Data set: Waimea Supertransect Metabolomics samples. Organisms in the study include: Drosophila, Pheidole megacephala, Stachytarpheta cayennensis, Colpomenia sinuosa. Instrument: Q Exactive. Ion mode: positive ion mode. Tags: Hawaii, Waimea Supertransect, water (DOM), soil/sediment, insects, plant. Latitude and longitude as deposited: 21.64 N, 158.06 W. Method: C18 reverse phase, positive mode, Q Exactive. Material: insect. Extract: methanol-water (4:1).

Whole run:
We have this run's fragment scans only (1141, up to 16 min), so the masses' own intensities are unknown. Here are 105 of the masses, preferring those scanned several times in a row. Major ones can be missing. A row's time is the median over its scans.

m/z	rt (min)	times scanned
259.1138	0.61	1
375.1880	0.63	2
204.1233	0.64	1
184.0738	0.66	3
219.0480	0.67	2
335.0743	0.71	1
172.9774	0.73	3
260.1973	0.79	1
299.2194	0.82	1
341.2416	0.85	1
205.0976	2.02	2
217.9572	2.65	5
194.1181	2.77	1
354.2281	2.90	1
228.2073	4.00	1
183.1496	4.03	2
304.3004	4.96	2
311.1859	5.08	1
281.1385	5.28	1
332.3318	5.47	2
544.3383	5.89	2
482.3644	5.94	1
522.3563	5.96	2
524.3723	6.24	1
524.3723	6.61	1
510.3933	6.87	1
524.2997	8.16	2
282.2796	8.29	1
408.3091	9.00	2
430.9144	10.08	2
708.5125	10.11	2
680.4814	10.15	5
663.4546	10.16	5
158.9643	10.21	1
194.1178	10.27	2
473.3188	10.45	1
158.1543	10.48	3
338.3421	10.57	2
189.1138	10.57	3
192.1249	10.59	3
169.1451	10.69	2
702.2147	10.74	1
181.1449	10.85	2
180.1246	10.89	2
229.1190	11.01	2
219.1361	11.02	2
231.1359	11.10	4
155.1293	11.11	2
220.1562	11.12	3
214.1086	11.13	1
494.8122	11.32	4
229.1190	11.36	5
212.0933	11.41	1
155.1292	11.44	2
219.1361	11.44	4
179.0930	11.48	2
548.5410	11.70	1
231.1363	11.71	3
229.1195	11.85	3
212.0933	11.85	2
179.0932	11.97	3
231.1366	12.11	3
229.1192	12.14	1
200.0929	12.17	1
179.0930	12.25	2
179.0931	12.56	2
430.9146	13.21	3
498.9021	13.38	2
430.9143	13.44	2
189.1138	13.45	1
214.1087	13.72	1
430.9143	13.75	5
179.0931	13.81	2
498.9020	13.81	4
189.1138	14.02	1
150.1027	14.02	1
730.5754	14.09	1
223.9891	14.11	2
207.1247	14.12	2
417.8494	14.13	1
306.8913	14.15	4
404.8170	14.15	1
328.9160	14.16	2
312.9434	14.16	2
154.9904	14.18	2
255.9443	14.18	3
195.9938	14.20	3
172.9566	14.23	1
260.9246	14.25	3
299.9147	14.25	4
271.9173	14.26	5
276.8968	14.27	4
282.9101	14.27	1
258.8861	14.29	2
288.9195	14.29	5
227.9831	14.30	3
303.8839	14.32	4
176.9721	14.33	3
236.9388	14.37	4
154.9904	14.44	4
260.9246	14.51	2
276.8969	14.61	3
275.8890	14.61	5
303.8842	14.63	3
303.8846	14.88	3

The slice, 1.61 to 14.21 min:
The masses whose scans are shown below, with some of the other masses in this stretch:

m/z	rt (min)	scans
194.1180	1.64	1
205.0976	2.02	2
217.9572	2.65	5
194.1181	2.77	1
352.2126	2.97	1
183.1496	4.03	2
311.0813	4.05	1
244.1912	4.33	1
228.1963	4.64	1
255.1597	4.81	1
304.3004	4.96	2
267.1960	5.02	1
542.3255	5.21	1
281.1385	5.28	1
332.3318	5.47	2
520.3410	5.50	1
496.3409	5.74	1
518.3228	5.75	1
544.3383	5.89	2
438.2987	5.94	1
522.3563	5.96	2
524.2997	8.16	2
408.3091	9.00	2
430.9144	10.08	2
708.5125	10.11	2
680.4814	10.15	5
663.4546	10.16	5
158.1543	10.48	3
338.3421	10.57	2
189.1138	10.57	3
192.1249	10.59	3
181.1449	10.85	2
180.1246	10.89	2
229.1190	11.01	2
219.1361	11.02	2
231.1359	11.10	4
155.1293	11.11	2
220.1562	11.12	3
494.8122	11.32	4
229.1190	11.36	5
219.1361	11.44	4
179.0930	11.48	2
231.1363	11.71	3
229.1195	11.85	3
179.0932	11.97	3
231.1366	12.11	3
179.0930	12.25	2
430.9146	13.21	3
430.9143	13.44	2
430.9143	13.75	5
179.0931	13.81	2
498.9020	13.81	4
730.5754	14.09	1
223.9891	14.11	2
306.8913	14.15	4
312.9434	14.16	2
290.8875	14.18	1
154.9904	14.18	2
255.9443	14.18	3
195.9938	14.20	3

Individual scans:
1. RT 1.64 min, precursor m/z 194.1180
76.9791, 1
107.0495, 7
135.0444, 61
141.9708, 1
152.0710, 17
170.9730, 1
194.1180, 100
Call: Ion formula C11H16NO2+; adduct and structure open.
Peaks: 107.0495: C7H7O+ loss of C4H9NO | 135.0444: C8H7O2+ loss of C3H9N | 152.0710: C8H10NO2+ loss of C3H6 | 194.1180: C11H16NO2+ (precursor)
Structure candidates for C11H16NO2 [M]+, most likely first: (4-carboxyphenyl)methyl-trimethylazanium, C[N+](C)(C)Cc1ccc(C(=O)O)cc1: 0.15 | C[N+](C)(C)CC(=O)c1ccc(O)cc1 (in silico): 0.07 | not listed: 0.78

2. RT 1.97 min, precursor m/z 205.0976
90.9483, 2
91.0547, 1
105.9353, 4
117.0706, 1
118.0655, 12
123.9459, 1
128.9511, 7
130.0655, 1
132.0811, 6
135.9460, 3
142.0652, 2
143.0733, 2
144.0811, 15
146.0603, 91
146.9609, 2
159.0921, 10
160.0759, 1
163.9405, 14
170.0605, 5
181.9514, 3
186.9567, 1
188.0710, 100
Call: [M+H]+ of Tryptophan (C11H12N2O2); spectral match. NC(Cc1c[nH]c2ccccc12)C(=O)O The spectrum does not separate it from O=C(O)CNCc1c[nH]c2ccccc12. Belongs to Organoheterocyclic compounds > Indoles and derivatives.
Peaks: 91.0547: C7H7+ | 118.0655: C8H8N+ loss of C3H5NO2 | 130.0655: C9H8N+ loss of C2H5NO2 | 132.0811: C9H10N+ loss of C2H3NO2 | 142.0652: C10H8N+ loss of CH5NO2 | 144.0811: C10H10N+ loss of CH3NO2 | 146.0603: C9H8NO+ loss of C2H5NO | 159.0921: C10H11N2+ loss of CH2O2 | 160.0759: C10H10NO+ loss of CH3NO | 170.0605: C11H8NO+ loss of H2O + NH3 | 188.0710: C11H10NO2+ loss of NH3

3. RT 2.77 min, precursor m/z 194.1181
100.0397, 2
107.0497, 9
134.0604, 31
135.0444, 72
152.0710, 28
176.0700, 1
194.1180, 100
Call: Ion formula C11H16NO2+; adduct and structure open.
Peaks: 107.0497: C7H7O+ loss of C4H9NO | 134.0604: C8H8NO+ loss of C3H8O | 135.0444: C8H7O2+ loss of C3H9N | 152.0710: C8H10NO2+ loss of C3H6 | 194.1180: C11H16NO2+ (precursor)
Structure candidates, most likely first: isoproterenol, CC(C)NCC(O)c1ccc(O)c(O)c1 as [M+H-H2O]+: 0.14 | 2-phenyl-2-(propan-2-ylamino)acetic acid, CC(C)NC(C(=O)O)c1ccccc1 as [M+H]+: 0.06 | (4-carboxyphenyl)methyl-trimethylazanium, C[N+](C)(C)Cc1ccc(C(=O)O)cc1 as [M]+: 0.05 | 2-phenyl-2-(propylamino)acetic acid, CCCNC(C(=O)O)c1ccccc1 as [M+H]+: 0.04 | not listed: 0.71

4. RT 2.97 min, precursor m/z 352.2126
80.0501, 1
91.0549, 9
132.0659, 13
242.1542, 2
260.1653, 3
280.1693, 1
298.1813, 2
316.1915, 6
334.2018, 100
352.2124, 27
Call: C19H30NO5+; most likely C19H29NO5 as [M+H]+. No structure assigned.

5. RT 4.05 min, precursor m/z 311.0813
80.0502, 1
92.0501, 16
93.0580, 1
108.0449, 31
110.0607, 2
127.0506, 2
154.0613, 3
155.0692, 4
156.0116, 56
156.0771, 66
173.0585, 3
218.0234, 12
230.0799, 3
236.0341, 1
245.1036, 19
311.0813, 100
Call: C12H14N4O4S, seen as [M+H]+. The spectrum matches Sulfadimethoxine, COc1cc(NS(=O)(=O)c2ccc(N)cc2)nc(OC)n1 (MSI level 2). Class: Benzenoids > Benzene and substituted derivatives.
Peaks: 92.0501: C6H6N+ (*c1ccc(N)cc1) | 108.0449: C6H6NO+ | 110.0607: C6H8NO+ | 127.0506: C5H7N2O2+ | 154.0613: C6H8N3O2+ (*Nc1cc(OC)nc(OC)n1) | 156.0116: C6H6NO2S+ (*S(=O)(=O)c1ccc(N)cc1) | 156.0771: C6H10N3O2+ (*Nc1cc(OC)nc(OC)n1) | 218.0234: C6H8N3O4S+ (*S(=O)(=O)Nc1cc(OC)nc(OC)n1) | 245.1036: C12H13N4O2+ loss of H2O2S | 311.0813: C12H15N4O4S+ (precursor)

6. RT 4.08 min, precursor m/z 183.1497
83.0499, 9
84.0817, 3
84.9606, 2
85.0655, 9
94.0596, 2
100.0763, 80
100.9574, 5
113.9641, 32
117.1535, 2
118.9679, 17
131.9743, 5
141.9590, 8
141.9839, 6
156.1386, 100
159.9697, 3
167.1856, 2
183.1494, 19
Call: C10H19N2O+; most likely C10H18N2O as [M+H]+. No structure assigned.
Peaks: 83.0499: C5H7O+ | 85.0655: C5H9O+ loss of C5H10N2 | 100.0763: C5H10NO+ loss of C5H9N | 156.1386: C9H18NO+ loss of HCN | 183.1494: C10H19N2O+ (precursor)

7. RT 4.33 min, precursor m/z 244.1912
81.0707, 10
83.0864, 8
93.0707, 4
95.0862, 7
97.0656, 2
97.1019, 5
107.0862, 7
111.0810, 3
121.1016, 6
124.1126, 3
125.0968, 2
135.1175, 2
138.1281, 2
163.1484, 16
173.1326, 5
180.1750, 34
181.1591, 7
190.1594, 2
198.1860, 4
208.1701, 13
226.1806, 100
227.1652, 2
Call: C13H26NO3+; most likely C13H25NO3 as [M+H]+. No structure assigned. Class: Fatty Acyls.
Peaks: 81.0707: C6H9+ | 83.0864: C6H11+ | 95.0862: C7H11+ | 97.1019: C7H13+ | 107.0862: C8H11+ | 121.1016: C9H13+ | 163.1484: C12H19+ | 173.1326: C13H17+ | 180.1750: C12H22N+ loss of CH2O2 + H2O | 181.1591: C12H21O+ loss of CH5NO2 | 198.1860: C12H24NO+ loss of CH2O2 | 208.1701: C13H22NO+ loss of 2 H2O | 226.1806: C13H24NO2+ loss of H2O
Structure candidates for C13H25NO3 [M+H]+, most likely first: 13-amino-13-oxotridecanoic acid, NC(=O)CCCCCCCCCCCC(=O)O (in silico): 0.21 | not listed: 0.79

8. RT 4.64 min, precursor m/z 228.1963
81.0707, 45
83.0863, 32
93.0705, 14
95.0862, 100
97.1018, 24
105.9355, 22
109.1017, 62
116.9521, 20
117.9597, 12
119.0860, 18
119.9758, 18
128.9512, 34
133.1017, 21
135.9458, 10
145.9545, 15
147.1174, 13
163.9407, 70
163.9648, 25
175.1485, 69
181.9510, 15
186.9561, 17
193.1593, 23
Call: Ion formula C13H26NO2+; adduct and structure open. Class: Fatty Acyls.
Peaks: 81.0707: C6H9+ | 83.0863: C6H11+ | 93.0705: C7H9+ | 95.0862: C7H11+ | 97.1018: C7H13+ | 109.1017: C8H13+ | 119.0860: C9H11+ | 133.1017: C10H13+ | 147.1174: C11H15+ | 175.1485: C13H19+ loss of 2 H2O + NH3 | 193.1593: C13H21O+ loss of H2O + NH3

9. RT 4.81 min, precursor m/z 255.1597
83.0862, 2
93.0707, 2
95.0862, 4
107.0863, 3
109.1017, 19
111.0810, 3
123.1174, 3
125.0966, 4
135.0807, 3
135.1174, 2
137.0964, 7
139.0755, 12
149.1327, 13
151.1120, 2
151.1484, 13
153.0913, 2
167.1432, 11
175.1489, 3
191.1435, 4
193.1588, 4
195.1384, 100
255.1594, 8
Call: C14H23O4+; most likely C14H22O4 as [M+H]+. No structure assigned.
Peaks: 95.0862: C7H11+ | 109.1017: C8H13+ | 125.0966: C8H13O+ | 137.0964: C9H13O+ | 139.0755: C8H11O2+ | 149.1327: C11H17+ | 151.1484: C11H19+ | 167.1432: C11H19O+ loss of C3H4O3 | 193.1588: C13H21O+ loss of CH2O3 | 195.1384: C12H19O2+ loss of C2H4O2 | 255.1594: C14H23O4+ (precursor)

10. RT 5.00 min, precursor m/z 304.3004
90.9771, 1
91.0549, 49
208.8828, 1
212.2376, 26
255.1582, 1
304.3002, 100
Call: [M]+ of C21H38N: Benzododecinium, CCCCCCCCCCCC[N+](C)(C)Cc1ccccc1, or an isomer much like it. Class: Benzene and substituted derivatives.
Peaks: 91.0549: C7H7+ | 212.2376: C14H30N+ loss of C7H8 | 304.3002: C21H38N+ (precursor)

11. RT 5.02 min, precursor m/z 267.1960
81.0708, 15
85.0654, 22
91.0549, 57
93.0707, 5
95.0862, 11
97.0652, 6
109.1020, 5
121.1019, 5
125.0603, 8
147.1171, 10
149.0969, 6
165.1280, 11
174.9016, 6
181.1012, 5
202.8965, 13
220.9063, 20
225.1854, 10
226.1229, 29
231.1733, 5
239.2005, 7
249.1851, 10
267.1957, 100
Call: Ion formula C16H27O3+; adduct and structure open.
Peaks: 81.0708: C6H9+ | 85.0654: C5H9O+ | 91.0549: C7H7+ | 93.0707: C7H9+ | 95.0862: C7H11+ | 97.0652: C6H9O+ | 109.1020: C8H13+ | 121.1019: C9H13+ | 125.0603: C7H9O2+ | 147.1171: C11H15+ | 149.0969: C10H13O+ | 165.1280: C11H17O+ | 225.1854: C14H25O2+ loss of C2H2O | 267.1957: C16H27O3+ (precursor)
Structure candidates for C16H26O3 [M+H]+, most likely first: 4,7-dimethyl-9-(oxan-2-yloxy)nona-4,7-dienal, CC(=CCOC1CCCCO1)CC=C(C)CCC=O: 0.05 | not listed: 0.95

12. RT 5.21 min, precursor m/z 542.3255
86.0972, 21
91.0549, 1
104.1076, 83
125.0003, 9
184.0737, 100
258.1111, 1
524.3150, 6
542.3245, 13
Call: Lipid: LPC 20:5 (C28H48NO7P, [M+H]+).
Peaks: 86.0972: C5H12N+ | 104.1076: C5H14NO+ | 125.0003: C2H6O4P+ | 184.0737: C5H15NO4P+ | 524.3150: C28H47NO6P+ loss of H2O | 542.3245: C28H49NO7P+ (precursor)

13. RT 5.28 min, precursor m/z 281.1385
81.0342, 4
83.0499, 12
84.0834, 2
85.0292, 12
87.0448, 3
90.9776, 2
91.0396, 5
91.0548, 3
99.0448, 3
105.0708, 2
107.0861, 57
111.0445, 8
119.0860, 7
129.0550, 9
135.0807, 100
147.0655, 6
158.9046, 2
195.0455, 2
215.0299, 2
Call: Ion formula C15H21O5+; adduct and structure open.
Peaks: 81.0342: C5H5O+ | 83.0499: C5H7O+ | 85.0292: C4H5O2+ | 91.0396: C3H7O3+ | 107.0861: C8H11+ | 111.0445: C6H7O2+ | 119.0860: C9H11+ | 129.0550: C6H9O3+ | 135.0807: C9H11O+ | 147.0655: C6H11O4+
Structure candidates for C15H22O6 [M+H-H2O]+, most likely first: Cc1ccc(C2OC(CO)C(O)C(C(O)CO)O2)cc1C: 0.09 | Cc1ccc(C2OCC(O)C(C(O)C(O)CO)O2)c(C)c1: 0.05 | not listed: 0.86

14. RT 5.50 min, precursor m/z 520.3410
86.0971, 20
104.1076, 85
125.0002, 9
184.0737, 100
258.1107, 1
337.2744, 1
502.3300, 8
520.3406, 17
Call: LPC 18:2, C26H50NO7P, [M+H]+; lysophosphatidylcholine by its class-specific fragments.
Peaks: 86.0971: C5H12N+ | 104.1076: C5H14NO+ | 125.0002: C2H6O4P+ | 184.0737: C5H15NO4P+ | 520.3406: C26H51NO7P+ (precursor)

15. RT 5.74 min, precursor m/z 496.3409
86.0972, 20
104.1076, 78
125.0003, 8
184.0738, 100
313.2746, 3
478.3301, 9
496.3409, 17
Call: Fragments are those of a lysophosphatidylcholine. Mass fits LPC 16:0, C24H50NO7P, as [M+H]+.
Peaks: 86.0972: C5H12N+ | 104.1076: C5H14NO+ | 125.0003: C2H6O4P+ | 184.0738: C5H15NO4P+ | 496.3409: C24H51NO7P+ (precursor)

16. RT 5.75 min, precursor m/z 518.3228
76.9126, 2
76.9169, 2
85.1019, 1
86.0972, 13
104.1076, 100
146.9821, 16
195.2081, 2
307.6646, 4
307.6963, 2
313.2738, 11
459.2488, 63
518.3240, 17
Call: Comes out with scan 15, and the two masses fit one molecule, C24H50NO7P, as [M+H]+ there and [M+Na]+ here. C24H50NO7P, seen as [M+Na]+: LPC 16:0. Branching and the place of the chain on the backbone are not determined. Compound class: lysophosphatidylcholine.
Peaks: 85.1019: C6H13+ | 86.0972: C5H12N+ | 104.1076: C5H14NO+ | 146.9821: C2H5NaO4P+ | 518.3240: C24H50NNaO7P+ (precursor)

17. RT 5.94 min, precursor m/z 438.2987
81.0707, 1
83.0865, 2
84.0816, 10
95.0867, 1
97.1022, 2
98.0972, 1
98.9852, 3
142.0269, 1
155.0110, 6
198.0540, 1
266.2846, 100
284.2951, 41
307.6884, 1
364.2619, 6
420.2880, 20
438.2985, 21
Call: Ion formula C21H45NO6P+; adduct and structure open.

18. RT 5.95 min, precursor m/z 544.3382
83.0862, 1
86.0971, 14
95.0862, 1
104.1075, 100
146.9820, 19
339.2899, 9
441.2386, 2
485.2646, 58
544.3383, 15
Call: LPC 18:1, C26H52NO7P, [M+Na]+ (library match). Double-bond position and branching are not determined. Compound class: lysophosphatidylcholine.
Peaks: 83.0862: C6H11+ | 86.0971: C5H12N+ | 95.0862: C7H11+ | 104.1075: C5H14NO+ | 146.9820: C2H5NaO4P+ | 339.2899: C19H40NaO3+ | 441.2386: C21H39NaO6P+ | 544.3383: C26H52NNaO7P+ (precursor)

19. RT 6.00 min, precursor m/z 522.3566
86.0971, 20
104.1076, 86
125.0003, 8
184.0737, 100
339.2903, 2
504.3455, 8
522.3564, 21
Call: Elutes with scan 18, and together they fit one molecule, C26H52NO7P, as [M+Na]+ there and [M+H]+ here. Level 3: LPC 18:1 | C26H52NO7P | [M+H]+.
Peaks: 86.0971: C5H12N+ | 104.1076: C5H14NO+ | 125.0003: C2H6O4P+ | 184.0737: C5H15NO4P+ | 522.3564: C26H53NO7P+ (precursor)

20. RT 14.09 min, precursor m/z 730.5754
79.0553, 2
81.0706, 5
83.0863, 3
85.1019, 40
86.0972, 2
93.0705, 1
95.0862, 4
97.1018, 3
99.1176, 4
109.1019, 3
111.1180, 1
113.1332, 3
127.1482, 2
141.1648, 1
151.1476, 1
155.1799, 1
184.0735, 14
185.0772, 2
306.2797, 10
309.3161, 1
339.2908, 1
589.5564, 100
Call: Ion formula C41H81NO7P+; adduct and structure open.

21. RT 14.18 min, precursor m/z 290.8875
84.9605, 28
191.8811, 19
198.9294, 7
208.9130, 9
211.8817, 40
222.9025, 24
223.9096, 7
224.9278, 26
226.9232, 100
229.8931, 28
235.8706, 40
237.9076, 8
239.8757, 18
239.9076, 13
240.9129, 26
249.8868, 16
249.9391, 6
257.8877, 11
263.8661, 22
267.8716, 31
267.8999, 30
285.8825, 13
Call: Reads as inorganic or metal-containing ion.

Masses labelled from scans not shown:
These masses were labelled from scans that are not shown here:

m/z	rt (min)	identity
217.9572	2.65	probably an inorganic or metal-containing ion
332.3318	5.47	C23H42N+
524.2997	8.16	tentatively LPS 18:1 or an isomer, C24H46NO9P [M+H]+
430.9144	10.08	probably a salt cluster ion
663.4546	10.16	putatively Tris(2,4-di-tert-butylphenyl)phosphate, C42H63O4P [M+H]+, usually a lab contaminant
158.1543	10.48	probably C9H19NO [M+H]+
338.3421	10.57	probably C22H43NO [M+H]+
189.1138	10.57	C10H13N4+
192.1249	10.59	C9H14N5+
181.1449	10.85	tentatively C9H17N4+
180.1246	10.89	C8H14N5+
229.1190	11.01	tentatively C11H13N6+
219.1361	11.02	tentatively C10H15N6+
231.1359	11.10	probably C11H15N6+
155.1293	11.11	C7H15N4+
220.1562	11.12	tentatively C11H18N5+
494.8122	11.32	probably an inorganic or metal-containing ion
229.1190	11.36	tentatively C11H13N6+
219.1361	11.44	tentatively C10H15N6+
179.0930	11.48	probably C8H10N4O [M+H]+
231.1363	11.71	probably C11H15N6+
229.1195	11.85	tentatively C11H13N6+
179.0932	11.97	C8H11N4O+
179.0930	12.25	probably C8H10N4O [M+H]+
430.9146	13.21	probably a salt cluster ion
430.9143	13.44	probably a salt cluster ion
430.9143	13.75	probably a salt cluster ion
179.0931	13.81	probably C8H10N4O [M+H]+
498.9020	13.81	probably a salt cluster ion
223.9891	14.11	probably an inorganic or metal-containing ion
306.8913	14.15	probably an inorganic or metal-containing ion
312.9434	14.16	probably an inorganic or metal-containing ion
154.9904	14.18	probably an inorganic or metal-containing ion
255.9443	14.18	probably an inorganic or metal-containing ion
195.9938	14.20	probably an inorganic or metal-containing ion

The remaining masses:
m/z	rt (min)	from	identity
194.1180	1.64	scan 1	C11H16NO2+
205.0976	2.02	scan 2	putatively Tryptophan or an isomer, C11H12N2O2 [M+H]+
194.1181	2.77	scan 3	C11H16NO2+
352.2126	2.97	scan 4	probably C19H29NO5 [M+H]+
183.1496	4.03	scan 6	probably C10H18N2O [M+H]+
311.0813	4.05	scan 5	putatively Sulfadimethoxine, C12H14N4O4S [M+H]+, often an added standard
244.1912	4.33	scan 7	probably C13H25NO3 [M+H]+
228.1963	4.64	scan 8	C13H26NO2+
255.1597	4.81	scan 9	probably C14H22O4 [M+H]+
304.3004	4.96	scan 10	Benzododecinium or an isomer, C21H38N [M]+, usually a lab contaminant
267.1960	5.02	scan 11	C16H27O3+
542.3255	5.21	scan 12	LPC 20:5, C28H48NO7P [M+H]+
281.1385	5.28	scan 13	C15H21O5+
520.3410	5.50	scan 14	LPC 18:2, C26H50NO7P [M+H]+
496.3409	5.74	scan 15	LPC 16:0, C24H50NO7P [M+H]+
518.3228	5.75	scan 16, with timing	probably [M+Na]+ of the molecule that gives 496.3409 (LPC 16:0)
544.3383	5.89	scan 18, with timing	probably [M+Na]+ of the molecule that gives 522.3563 (LPC 18:1)
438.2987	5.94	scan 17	probably C21H45NO6P+
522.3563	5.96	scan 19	LPC 18:1, C26H52NO7P [M+H]+
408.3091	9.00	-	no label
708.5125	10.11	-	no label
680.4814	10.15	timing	probably [M+NH4]+ of the molecule that gives 663.4546 (putatively Tris(2,4-di-tert-butylphenyl)phosphate), usually a lab contaminant
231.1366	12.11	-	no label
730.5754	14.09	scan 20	probably C41H81NO7P+
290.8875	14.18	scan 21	probably an inorganic or metal-containing ion

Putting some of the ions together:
- At 5.74 min, 2 masses probably come from one molecule, LPC 16:0 (C24H50NO7P): 496.3409 [M+H]+ and 518.3228 [M+Na]+.
- At 5.96 min, 2 masses probably come from one molecule, LPC 18:1 (C26H52NO7P): 522.3563 [M+H]+ and 544.3383 [M+Na]+.
- At 10.16 min, 2 masses probably come from one molecule, putatively Tris(2,4-di-tert-butylphenyl)phosphate (C42H63O4P), usually a lab contaminant: 663.4546 [M+H]+ and 680.4814 [M+NH4]+.